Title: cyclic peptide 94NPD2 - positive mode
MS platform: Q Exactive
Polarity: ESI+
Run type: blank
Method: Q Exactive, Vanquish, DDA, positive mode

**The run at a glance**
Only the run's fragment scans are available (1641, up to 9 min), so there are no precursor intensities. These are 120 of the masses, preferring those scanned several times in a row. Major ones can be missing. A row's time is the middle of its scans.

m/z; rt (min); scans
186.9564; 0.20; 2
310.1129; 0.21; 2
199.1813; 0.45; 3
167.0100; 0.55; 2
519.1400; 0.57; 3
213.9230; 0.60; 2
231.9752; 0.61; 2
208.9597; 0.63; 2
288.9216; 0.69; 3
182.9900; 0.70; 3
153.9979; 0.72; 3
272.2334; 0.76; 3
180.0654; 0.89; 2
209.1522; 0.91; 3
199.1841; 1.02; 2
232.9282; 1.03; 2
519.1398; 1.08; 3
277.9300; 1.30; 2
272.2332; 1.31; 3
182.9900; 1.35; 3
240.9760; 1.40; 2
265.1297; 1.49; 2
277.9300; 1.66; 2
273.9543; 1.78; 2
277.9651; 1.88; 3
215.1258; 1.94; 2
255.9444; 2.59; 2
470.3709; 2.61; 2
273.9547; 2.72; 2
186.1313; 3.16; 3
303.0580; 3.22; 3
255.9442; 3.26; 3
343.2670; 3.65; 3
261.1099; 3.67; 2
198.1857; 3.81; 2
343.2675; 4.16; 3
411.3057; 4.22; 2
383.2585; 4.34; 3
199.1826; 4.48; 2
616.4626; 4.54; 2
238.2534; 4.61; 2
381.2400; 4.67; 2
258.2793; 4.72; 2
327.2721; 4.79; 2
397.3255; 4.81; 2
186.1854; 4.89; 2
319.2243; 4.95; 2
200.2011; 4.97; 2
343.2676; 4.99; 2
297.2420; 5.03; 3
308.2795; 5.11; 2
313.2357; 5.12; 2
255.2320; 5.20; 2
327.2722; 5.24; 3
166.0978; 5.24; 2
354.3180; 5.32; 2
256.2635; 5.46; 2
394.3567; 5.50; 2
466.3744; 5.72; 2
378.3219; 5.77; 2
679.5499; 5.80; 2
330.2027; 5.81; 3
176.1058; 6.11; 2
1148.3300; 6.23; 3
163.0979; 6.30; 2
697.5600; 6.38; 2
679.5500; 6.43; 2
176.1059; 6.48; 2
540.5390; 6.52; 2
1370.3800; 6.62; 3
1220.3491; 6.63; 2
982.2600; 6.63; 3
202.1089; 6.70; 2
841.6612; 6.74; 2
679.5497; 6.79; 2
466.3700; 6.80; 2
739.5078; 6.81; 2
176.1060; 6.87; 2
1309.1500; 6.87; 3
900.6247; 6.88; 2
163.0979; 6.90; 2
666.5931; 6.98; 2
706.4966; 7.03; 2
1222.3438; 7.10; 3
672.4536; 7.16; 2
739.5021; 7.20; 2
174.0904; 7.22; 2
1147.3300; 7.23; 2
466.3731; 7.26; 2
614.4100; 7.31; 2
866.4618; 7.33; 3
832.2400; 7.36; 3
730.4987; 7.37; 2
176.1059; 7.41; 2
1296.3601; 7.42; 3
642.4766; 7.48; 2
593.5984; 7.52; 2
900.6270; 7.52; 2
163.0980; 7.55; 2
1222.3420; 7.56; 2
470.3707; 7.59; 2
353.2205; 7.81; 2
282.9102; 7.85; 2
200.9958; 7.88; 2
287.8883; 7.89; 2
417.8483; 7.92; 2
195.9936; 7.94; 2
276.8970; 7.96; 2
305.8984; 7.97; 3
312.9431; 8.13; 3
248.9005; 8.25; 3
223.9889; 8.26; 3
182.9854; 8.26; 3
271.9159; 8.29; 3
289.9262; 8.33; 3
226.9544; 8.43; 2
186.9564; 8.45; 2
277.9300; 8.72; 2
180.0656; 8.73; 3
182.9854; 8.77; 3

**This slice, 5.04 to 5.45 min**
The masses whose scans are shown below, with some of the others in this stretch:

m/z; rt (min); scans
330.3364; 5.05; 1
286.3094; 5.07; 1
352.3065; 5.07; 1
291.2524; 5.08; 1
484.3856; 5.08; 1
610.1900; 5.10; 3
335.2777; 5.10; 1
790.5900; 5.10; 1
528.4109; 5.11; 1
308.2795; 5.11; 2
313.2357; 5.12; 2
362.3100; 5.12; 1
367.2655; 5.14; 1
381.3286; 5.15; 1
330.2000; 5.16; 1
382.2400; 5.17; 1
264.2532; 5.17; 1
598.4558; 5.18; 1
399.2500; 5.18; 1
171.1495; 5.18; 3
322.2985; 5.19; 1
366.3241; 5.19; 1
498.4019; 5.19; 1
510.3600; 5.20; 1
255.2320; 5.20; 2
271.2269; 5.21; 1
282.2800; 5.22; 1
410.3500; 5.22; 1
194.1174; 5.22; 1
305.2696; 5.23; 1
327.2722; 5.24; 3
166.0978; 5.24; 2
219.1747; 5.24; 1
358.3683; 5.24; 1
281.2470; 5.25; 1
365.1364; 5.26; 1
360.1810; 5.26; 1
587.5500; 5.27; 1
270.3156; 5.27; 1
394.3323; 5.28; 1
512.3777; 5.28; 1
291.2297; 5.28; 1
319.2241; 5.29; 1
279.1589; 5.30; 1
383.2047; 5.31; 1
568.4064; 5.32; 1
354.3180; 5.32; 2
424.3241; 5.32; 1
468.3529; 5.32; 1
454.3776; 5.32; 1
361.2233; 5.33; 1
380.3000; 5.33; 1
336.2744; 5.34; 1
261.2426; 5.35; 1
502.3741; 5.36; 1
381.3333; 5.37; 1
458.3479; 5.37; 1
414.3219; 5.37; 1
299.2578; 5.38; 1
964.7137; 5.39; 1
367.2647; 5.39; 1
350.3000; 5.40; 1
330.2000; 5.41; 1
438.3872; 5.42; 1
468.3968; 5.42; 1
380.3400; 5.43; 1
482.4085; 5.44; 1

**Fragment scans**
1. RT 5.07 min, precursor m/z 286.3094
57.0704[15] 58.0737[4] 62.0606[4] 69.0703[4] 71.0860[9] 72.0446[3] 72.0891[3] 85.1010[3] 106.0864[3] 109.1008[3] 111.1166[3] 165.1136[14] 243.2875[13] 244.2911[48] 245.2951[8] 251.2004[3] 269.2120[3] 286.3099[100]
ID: Fragments with one fitting formula: 85.1010 C6H13+, 72.0446 C3H6NO+, 71.0860 C5H11+, 69.0703 C5H9+, 62.0606 C2H8NO+, 57.0704 C4H9+.

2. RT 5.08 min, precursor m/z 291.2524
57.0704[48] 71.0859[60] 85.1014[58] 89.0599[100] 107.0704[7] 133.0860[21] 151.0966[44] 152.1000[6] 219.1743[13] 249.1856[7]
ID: Tentatively 2-[2-(2-decoxyethoxy)ethoxy]ethanol, CCCCCCCCCCOCCOCCOCCO or a related isomer (C16H34O4, [M+H]+).
Peaks:
- m/z 151.0966 C6H15O4+
- m/z 107.0704 C4H11O3+
- m/z 85.1014 C6H13+
- m/z 71.0859 C5H11+
- m/z 57.0704 C4H9+

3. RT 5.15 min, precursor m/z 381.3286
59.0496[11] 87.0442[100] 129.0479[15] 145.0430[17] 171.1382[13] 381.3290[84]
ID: Fragments with one fitting formula: 87.0442 C4H7O2+, 59.0496 C3H7O+.

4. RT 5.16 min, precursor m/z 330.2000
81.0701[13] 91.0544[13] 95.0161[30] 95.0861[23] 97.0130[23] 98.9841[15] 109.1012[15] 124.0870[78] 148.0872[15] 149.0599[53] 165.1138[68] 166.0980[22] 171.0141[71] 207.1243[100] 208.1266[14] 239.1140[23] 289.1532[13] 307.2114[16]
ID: Not annotated.

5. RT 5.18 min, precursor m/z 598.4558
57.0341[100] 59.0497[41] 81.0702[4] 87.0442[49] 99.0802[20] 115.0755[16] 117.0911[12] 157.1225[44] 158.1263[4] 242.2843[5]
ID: Ion formula probably C30H64NO10+.
Peaks:
- m/z 242.2843 C16H36N+
- m/z 157.1225 C9H17O2+
- m/z 117.0911 C6H13O2+
- m/z 115.0755 C6H11O2+
- m/z 99.0802 C6H11O+
- m/z 87.0442 C4H7O2+
- m/z 81.0702 C6H9+
- m/z 59.0497 C3H7O+
- m/z 57.0341 C3H5O+
Structure candidates for C30H60O10 [M+NH4]+, most likely first:
- C=CCOCC(C)OCC(C)OCC(C)OCC(C)OCC(C)OCC(C)OCC(C)OCC(C)OCC(C)O (in silico) (11%)
- none of these (89%)

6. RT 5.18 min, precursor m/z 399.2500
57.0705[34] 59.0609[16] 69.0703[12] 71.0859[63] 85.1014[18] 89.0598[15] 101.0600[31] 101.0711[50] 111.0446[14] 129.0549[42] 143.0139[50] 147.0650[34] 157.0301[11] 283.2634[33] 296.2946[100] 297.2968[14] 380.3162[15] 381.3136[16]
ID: The ion is C18H40O7P+. This scan alone may not settle the call.

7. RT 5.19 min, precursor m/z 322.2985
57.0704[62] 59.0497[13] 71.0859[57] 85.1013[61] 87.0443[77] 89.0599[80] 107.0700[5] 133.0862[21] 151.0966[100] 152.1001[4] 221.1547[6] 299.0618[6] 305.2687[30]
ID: Tentatively 2-[2-(2-undecoxyethoxy)ethoxy]ethanol, CCCCCCCCCCCOCCOCCOCCO or a related isomer (C17H36O4, [M+NH4]+). Likely class: Organooxygen compounds. This scan alone may not settle the call.
Peaks:
- m/z 305.2687 C17H37O4+
- m/z 151.0966 C6H15O4+
- m/z 107.0700 C4H11O3+
- m/z 87.0443 C4H7O2+
- m/z 85.1013 C6H13+
- m/z 71.0859 C5H11+
- m/z 59.0497 C3H7O+
- m/z 57.0704 C4H9+

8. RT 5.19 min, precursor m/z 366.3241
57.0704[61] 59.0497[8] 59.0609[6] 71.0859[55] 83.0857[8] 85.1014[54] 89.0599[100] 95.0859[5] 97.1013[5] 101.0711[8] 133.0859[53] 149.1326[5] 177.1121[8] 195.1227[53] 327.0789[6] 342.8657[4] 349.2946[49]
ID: Likely formula C19H40O5 ([M+NH4]+, ion C19H44NO5+). This scan alone may not settle the call.
Peaks:
- m/z 349.2946 C19H41O5+
- m/z 195.1227 C8H19O5+
- m/z 149.1326 C11H17+
- m/z 97.1013 C7H13+
- m/z 95.0859 C7H11+
- m/z 85.1014 C6H13+
- m/z 83.0857 C6H11+
- m/z 71.0859 C5H11+
- m/z 59.0497 C3H7O+
- m/z 57.0704 C4H9+

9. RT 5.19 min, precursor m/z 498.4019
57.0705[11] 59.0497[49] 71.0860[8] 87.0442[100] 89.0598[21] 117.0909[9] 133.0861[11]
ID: Likely formula C25H52O8 ([M+NH4]+, ion C25H56NO8+). Likely class: Organooxygen compounds. This scan alone may not settle the call.
Peaks:
- m/z 133.0861 C6H13O3+
- m/z 117.0909 C6H13O2+
- m/z 89.0598 C4H9O2+
- m/z 87.0442 C4H7O2+
- m/z 71.0860 C5H11+
- m/z 59.0497 C3H7O+
- m/z 57.0705 C4H9+
Structure candidates for C25H52O8 [M+NH4]+, most likely first:
- CCCCOCC(C)OCC(C)OCC(C)OCC(C)OCC(C)OCC(C)OCC(C)O (26%)
- CCCCOC(C)COC(C)COC(C)COC(C)COC(C)COC(C)COC(C)CO (5%)
- CCC(C)OCC(C)OCC(C)OCC(C)OCC(C)OCC(C)OCC(C)OCC(C)O (3%)
- CC(C)COC(C)COC(C)COC(C)COC(C)COC(C)COC(C)COC(C)CO (3%)
- none of these (63%)

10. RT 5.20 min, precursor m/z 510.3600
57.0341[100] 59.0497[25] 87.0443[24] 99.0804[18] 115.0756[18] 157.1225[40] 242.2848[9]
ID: Ion formula probably C25H52NO9+.
Peaks:
- m/z 242.2848 C16H36N+
- m/z 157.1225 C9H17O2+
- m/z 115.0756 C6H11O2+
- m/z 99.0804 C6H11O+
- m/z 87.0443 C4H7O2+
- m/z 59.0497 C3H7O+
- m/z 57.0341 C3H5O+

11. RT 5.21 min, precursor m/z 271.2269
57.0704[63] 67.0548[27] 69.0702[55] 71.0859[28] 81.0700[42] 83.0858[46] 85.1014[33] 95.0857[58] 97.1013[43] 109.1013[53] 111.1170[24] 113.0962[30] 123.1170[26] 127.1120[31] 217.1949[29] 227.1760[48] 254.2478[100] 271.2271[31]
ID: The ion is C16H31O3+.
Peaks:
- m/z 271.2271 C16H31O3+ precursor
- m/z 217.1949 C16H25+
- m/z 127.1120 C8H15O+
- m/z 123.1170 C9H15+
- m/z 113.0962 C7H13O+
- m/z 111.1170 C8H15+
- m/z 109.1013 C8H13+
- m/z 97.1013 C7H13+
- m/z 95.0857 C7H11+
- m/z 85.1014 C6H13+
- m/z 83.0858 C6H11+
- m/z 81.0700 C6H9+
- m/z 71.0859 C5H11+
- m/z 69.0702 C5H9+
- m/z 67.0548 C5H7+
- m/z 57.0704 C4H9+

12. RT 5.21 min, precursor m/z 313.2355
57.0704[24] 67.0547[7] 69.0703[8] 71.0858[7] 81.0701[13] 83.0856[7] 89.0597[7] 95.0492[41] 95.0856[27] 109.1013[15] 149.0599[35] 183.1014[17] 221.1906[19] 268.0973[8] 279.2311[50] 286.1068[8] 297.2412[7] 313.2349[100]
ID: Elutes with scan 2, and together they fit one molecule, C16H34O4, as [M+H]+ there and [M+Na]+ here. Going by this scan only: Ion formula probably C18H33O4+. This ion alone may not settle the call.
Peaks:
- m/z 313.2349 C18H33O4+ precursor
- m/z 221.1906 C15H25O+
- m/z 183.1014 C10H15O3+
- m/z 149.0599 C9H9O2+
- m/z 109.1013 C8H13+
- m/z 95.0856 C7H11+
- m/z 95.0492 C6H7O+
- m/z 83.0856 C6H11+
- m/z 81.0701 C6H9+
- m/z 71.0858 C5H11+
- m/z 69.0703 C5H9+
- m/z 67.0547 C5H7+
- m/z 57.0704 C4H9+

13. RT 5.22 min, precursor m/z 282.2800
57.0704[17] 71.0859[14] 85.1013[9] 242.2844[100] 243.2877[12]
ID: Ion formula probably C18H36NO+.
Peaks:
- m/z 85.1013 C6H13+
- m/z 71.0859 C5H11+
- m/z 57.0704 C4H9+

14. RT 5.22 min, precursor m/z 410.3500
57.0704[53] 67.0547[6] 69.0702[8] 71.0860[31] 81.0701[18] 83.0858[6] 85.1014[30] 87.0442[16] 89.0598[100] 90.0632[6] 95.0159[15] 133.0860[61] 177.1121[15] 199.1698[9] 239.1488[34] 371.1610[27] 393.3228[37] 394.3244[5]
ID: Tentatively 2-[2-[2-[2-(2-undecoxyethoxy)ethoxy]ethoxy]ethoxy]ethanol, CCCCCCCCCCCOCCOCCOCCOCCOCCO or a related isomer (C21H44O6, [M+NH4]+).
Peaks:
- m/z 393.3228 C21H45O6+
- m/z 239.1488 C10H23O6+
- m/z 199.1698 C12H23O2+
- m/z 87.0442 C4H7O2+
- m/z 85.1014 C6H13+
- m/z 83.0858 C6H11+
- m/z 81.0701 C6H9+
- m/z 71.0860 C5H11+
- m/z 69.0702 C5H9+
- m/z 67.0547 C5H7+
- m/z 57.0704 C4H9+

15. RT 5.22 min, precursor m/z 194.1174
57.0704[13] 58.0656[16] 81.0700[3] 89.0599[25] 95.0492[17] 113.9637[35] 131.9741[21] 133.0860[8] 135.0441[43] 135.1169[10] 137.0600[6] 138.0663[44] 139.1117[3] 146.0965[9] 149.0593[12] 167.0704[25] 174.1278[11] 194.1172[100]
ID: Ion formula probably C11H16NO2+.
Peaks:
- m/z 194.1172 C11H16NO2+ precursor
- m/z 149.0593 C9H9O2+
- m/z 146.0965 C10H12N+
- m/z 139.1117 C9H15O+
- m/z 137.0600 C8H9O2+
- m/z 135.1169 C10H15+
- m/z 135.0441 C8H7O2+
- m/z 95.0492 C6H7O+
- m/z 81.0700 C6H9+
- m/z 58.0656 C3H8N+
- m/z 57.0704 C4H9+

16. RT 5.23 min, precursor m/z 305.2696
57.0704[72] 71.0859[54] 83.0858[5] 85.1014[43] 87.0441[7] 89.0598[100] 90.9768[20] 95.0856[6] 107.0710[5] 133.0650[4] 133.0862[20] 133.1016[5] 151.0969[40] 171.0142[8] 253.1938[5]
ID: Appears at about the same time as scan 7, and together they fit one molecule, C17H36O4, as [M+NH4]+ there and [M+H]+ here. Tentatively 2-[2-(2-undecoxyethoxy)ethoxy]ethanol, CCCCCCCCCCCOCCOCCOCCO or a related isomer (C17H36O4, [M+H]+). Likely class: Organooxygen compounds.
Peaks:
- m/z 151.0969 C6H15O4+
- m/z 133.1016 C10H13+
- m/z 107.0710 C4H11O3+
- m/z 95.0856 C7H11+
- m/z 87.0441 C4H7O2+
- m/z 85.1014 C6H13+
- m/z 83.0858 C6H11+
- m/z 71.0859 C5H11+
- m/z 57.0704 C4H9+

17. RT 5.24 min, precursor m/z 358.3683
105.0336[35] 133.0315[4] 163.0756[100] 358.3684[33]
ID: The ion is C22H48NO2+.

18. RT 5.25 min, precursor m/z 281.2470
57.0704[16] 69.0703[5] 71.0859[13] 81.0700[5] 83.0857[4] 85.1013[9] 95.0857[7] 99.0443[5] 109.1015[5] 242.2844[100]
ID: The ion is C18H33O2+. Much of the strong signal is not assigned to this ion.

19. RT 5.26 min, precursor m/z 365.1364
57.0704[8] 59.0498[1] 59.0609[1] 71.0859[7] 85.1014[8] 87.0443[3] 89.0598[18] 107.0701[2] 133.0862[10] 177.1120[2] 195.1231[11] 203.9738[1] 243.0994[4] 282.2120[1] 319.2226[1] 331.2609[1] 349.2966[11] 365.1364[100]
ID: Tentatively Di(propylene glycol) dibenzoate, CC(COCC(C)OC(=O)c1ccccc1)OC(=O)c1ccccc1 or a related isomer (C20H22O5, [M+Na]+).
Peaks:
- m/z 365.1364 C20H22NaO5+ precursor
- m/z 107.0701 C4H11O3+
- m/z 87.0443 C4H7O2+
- m/z 85.1014 C6H13+
- m/z 71.0859 C5H11+
- m/z 59.0498 C3H7O+
- m/z 57.0704 C4H9+
Structure candidates for C20H22O5 [M+Na]+, most likely first:
- Di(propylene glycol) dibenzoate, CC(COCC(C)OC(=O)c1ccccc1)OC(=O)c1ccccc1 (12%)
- 3-(3-benzoyloxypropoxy)propyl benzoate, O=C(OCCCOCCCOC(=O)c1ccccc1)c1ccccc1 (5%)
- none of these (83%)

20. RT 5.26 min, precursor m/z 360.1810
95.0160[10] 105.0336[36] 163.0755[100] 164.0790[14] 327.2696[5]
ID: Comes out with scan 19, and together they fit one molecule, C20H22O5, as [M+Na]+ there and [M+NH4]+ here. Tentatively Di(propylene glycol) dibenzoate, CC(COCC(C)OC(=O)c1ccccc1)OC(=O)c1ccccc1 (C20H22O5, [M+NH4]+).
Peaks:
- m/z 163.0755 C10H11O2+
- m/z 105.0336 C7H5O+
Structure candidates for C20H22O5 [M+NH4]+, most likely first:
- Di(propylene glycol) dibenzoate, CC(COCC(C)OC(=O)c1ccccc1)OC(=O)c1ccccc1 (61%)
- 2-(2-benzoyloxypropoxy)propyl benzoate, CC(COC(=O)c1ccccc1)OCC(C)OC(=O)c1ccccc1 (14%)
- 2-(1-benzoyloxypropan-2-yloxy)propyl benzoate, CC(COC(=O)c1ccccc1)OC(C)COC(=O)c1ccccc1 (6%)
- 3-(3-benzoyloxypropoxy)propyl benzoate, O=C(OCCCOCCCOC(=O)c1ccccc1)c1ccccc1 (4%)
- none of these (15%)

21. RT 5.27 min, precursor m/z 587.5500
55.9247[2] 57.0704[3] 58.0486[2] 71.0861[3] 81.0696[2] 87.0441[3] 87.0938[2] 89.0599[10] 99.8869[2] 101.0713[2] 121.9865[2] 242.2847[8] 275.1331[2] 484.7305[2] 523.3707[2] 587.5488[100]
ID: Tentatively N-[2-(hexadecanoylamino)ethyl]octadecanamide, CCCCCCCCCCCCCCCCCC(=O)NCCNC(=O)CCCCCCCCCCCCCCC or a related isomer (C36H72N2O2, [M+Na]+). This ion alone may not settle the call.
Peaks:
- m/z 587.5488 C36H72N2NaO2+ precursor
- m/z 242.2847 C16H36N+
- m/z 101.0713 C4H9N2O+
- m/z 87.0441 C4H7O2+
- m/z 81.0696 C6H9+
- m/z 71.0861 C5H11+
- m/z 57.0704 C4H9+

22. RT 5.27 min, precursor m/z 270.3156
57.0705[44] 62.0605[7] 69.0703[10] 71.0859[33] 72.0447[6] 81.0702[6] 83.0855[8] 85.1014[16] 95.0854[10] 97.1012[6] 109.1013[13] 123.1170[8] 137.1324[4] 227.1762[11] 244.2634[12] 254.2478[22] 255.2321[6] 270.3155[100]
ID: Ion formula probably C18H40N+.
Peaks:
- m/z 270.3155 C18H40N+ precursor
- m/z 97.1012 C7H13+
- m/z 85.1014 C6H13+
- m/z 83.0855 C6H11+
- m/z 71.0859 C5H11+
- m/z 69.0703 C5H9+
- m/z 57.0705 C4H9+

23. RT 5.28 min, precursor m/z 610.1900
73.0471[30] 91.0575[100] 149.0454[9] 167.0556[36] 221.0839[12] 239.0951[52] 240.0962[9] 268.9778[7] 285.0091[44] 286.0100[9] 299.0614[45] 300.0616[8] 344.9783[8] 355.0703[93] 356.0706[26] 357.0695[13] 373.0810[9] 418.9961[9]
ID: Likely siloxane background ion.

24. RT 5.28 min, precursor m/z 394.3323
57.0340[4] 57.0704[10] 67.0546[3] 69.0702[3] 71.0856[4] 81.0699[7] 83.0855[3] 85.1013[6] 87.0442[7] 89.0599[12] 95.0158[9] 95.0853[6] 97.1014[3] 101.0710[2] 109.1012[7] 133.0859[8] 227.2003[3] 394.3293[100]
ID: Ion formula probably C22H45NNaO3+. This ion alone may not settle the call.
Peaks:
- m/z 394.3293 C22H45NNaO3+ precursor
- m/z 227.2003 C14H27O2+
- m/z 109.1012 C8H13+
- m/z 97.1014 C7H13+
- m/z 95.0853 C7H11+
- m/z 87.0442 C4H7O2+
- m/z 85.1013 C6H13+
- m/z 83.0855 C6H11+
- m/z 81.0699 C6H9+
- m/z 71.0856 C5H11+
- m/z 69.0702 C5H9+
- m/z 67.0546 C5H7+
- m/z 57.0704 C4H9+
- m/z 57.0340 C3H5O+

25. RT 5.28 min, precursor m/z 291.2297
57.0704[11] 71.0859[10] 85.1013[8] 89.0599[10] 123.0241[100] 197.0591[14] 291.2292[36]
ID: Ion formula probably C17H32NaO2+. This ion alone may not settle the call.

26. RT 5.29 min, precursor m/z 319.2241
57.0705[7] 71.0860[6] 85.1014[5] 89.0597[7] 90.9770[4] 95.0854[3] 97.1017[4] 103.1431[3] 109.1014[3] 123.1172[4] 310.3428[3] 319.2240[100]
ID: Ion formula probably C18H32NaO3+. This ion alone may not settle the call.
Peaks:
- m/z 319.2240 C18H32NaO3+ precursor
- m/z 123.1172 C9H15+
- m/z 109.1014 C8H13+
- m/z 97.1017 C7H13+
- m/z 95.0854 C7H11+
- m/z 85.1014 C6H13+
- m/z 71.0860 C5H11+
- m/z 57.0705 C4H9+

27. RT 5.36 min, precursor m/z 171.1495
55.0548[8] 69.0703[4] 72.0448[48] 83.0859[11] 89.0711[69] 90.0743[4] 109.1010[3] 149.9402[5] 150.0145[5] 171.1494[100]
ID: Likely formula C9H18N2O ([M+H]+, ion C9H19N2O+).
Peaks:
- m/z 171.1494 C9H19N2O+ precursor
- m/z 109.1010 C8H13+
- m/z 89.0711 C3H9N2O+
- m/z 83.0859 C6H11+
- m/z 72.0448 C3H6NO+
- m/z 69.0703 C5H9+
- m/z 55.0548 C4H7+
Structure candidates for C9H18N2O [M+H]+, most likely first:
- 3-Cyclohexyl-1,1-dimethylurea, CN(C)C(=O)NC1CCCCC1 (27%)
- none of these (73%)

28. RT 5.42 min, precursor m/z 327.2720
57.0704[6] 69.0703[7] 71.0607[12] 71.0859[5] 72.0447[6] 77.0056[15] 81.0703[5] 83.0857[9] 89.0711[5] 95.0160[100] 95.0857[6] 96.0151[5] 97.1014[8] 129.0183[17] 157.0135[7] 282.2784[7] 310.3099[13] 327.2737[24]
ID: Fragments with one fitting formula: 97.1014 C7H13+, 83.0857 C6H11+, 72.0447 C3H6NO+, 71.0859 C5H11+, 71.0607 C3H7N2+, 69.0703 C5H9+, 57.0704 C4H9+.

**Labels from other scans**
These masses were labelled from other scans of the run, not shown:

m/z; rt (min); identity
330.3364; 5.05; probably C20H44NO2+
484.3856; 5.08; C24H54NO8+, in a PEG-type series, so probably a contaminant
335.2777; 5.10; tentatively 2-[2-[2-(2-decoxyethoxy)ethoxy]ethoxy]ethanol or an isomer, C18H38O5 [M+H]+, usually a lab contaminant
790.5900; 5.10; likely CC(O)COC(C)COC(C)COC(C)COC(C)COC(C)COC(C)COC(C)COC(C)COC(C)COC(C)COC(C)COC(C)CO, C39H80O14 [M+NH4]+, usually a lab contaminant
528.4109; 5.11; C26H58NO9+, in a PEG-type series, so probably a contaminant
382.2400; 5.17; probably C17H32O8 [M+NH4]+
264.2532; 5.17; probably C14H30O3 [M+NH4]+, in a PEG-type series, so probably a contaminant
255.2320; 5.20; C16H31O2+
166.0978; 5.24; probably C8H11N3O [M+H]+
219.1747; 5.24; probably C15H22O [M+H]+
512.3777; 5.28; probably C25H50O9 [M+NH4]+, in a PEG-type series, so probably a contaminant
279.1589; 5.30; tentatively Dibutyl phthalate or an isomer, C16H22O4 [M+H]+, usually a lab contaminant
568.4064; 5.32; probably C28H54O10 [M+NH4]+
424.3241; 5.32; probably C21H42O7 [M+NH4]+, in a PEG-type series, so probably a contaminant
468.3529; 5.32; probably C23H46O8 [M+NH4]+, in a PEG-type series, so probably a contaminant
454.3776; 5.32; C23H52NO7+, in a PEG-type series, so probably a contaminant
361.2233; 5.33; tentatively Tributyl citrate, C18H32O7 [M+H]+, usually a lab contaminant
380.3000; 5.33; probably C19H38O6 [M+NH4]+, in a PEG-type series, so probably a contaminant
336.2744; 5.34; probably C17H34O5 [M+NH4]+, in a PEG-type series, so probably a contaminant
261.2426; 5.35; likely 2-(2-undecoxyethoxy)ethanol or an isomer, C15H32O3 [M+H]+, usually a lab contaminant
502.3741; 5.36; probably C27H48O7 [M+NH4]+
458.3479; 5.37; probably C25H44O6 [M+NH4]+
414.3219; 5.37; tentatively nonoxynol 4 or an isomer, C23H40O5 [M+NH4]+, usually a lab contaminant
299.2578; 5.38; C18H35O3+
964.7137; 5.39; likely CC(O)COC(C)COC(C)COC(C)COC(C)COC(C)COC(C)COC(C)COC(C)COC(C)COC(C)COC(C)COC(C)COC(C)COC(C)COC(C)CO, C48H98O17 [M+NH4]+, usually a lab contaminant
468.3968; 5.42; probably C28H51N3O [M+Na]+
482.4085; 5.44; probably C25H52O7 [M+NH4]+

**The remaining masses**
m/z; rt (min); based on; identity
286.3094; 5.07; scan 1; unknown
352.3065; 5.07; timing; probably [M+NH4]+ of the molecule that gives 335.2777 (C18H38O5), usually a lab contaminant
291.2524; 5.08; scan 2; tentatively 2-[2-(2-decoxyethoxy)ethoxy]ethanol or an isomer, C16H34O4 [M+H]+, usually a lab contaminant
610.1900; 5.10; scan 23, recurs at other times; probably a siloxane background ion (perhaps background, or a peak's tail)
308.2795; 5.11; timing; probably [M+NH4]+ of the molecule that gives 291.2524 (tentatively 2-[2-(2-decoxyethoxy)ethoxy]ethanol or an isomer), usually a lab contaminant
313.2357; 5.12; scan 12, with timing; tentatively C18H33O4+, though it may just be [M+Na]+ of the molecule that gives 291.2524 (tentatively 2-[2-(2-decoxyethoxy)ethoxy]ethanol or an isomer), usually a lab contaminant
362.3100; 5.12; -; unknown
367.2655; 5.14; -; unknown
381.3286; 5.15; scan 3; unknown
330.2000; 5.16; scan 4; unknown
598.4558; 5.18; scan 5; tentatively C30H64NO10+
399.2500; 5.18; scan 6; probably C18H40O7P+
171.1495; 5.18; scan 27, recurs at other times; probably C9H18N2O [M+H]+ (perhaps background, or a peak's tail)
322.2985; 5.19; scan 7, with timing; probably [M+NH4]+ of the molecule that gives 305.2696 (tentatively 2-[2-(2-undecoxyethoxy)ethoxy]ethanol or an isomer), usually a lab contaminant
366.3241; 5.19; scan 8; probably C19H40O5 [M+NH4]+, in a PEG-type series, so probably a contaminant
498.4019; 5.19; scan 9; probably C25H52O8 [M+NH4]+, in a PEG-type series, so probably a contaminant
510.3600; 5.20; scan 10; tentatively C25H52NO9+
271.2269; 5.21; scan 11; C16H31O3+
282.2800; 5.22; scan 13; tentatively C18H36NO+
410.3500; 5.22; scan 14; tentatively 2-[2-[2-[2-(2-undecoxyethoxy)ethoxy]ethoxy]ethoxy]ethanol or an isomer, C21H44O6 [M+NH4]+, usually a lab contaminant
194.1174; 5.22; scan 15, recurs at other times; tentatively C11H16NO2+ (perhaps background, or a peak's tail)
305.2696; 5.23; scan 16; tentatively 2-[2-(2-undecoxyethoxy)ethoxy]ethanol or an isomer, C17H36O4 [M+H]+, usually a lab contaminant
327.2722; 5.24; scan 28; unknown
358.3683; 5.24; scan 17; probably C22H48NO2+
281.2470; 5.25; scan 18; probably C18H33O2+ (the spectrum may be mixed)
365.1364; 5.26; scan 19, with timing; probably [M+Na]+ of the molecule that gives 360.1810 (tentatively Di(propylene glycol) dibenzoate), usually a lab contaminant
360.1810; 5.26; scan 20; tentatively Di(propylene glycol) dibenzoate, C20H22O5 [M+NH4]+, usually a lab contaminant
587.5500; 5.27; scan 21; tentatively N-[2-(hexadecanoylamino)ethyl]octadecanamide or an isomer, C36H72N2O2 [M+Na]+, usually a lab contaminant
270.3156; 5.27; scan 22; tentatively C18H40N+
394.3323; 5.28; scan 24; tentatively C22H45NNaO3+
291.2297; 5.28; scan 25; tentatively C17H32NaO2+
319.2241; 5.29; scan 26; tentatively C18H32NaO3+
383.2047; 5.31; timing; probably [M+Na]+ of the molecule that gives 361.2233 (tentatively Tributyl citrate), usually a lab contaminant
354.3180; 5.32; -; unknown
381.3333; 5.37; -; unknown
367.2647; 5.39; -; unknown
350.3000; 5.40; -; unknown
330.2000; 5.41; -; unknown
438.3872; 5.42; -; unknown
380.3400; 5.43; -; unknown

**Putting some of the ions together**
- At 5.08 min, 2 masses probably come from one molecule, tentatively 2-[2-(2-decoxyethoxy)ethoxy]ethanol or an isomer (C16H34O4), usually a lab contaminant: 291.2524 [M+H]+ and 308.2795 [M+NH4]+.
- At 5.10 min, 2 masses probably come from one molecule, tentatively 2-[2-[2-(2-decoxyethoxy)ethoxy]ethoxy]ethanol or an isomer (C18H38O5), usually a lab contaminant: 335.2777 [M+H]+ and 352.3065 [M+NH4]+.
- At 5.23 min, 2 masses probably come from one molecule, tentatively 2-[2-(2-undecoxyethoxy)ethoxy]ethanol or an isomer (C17H36O4), usually a lab contaminant: 305.2696 [M+H]+ and 322.2985 [M+NH4]+.
- At 5.26 min, 2 masses probably come from one molecule, tentatively Di(propylene glycol) dibenzoate (C20H22O5), usually a lab contaminant: 360.1810 [M+NH4]+ and 365.1364 [M+Na]+.
- At 5.33 min, 2 masses probably come from one molecule, tentatively Tributyl citrate (C18H32O7), usually a lab contaminant: 361.2233 [M+H]+ and 383.2047 [M+Na]+.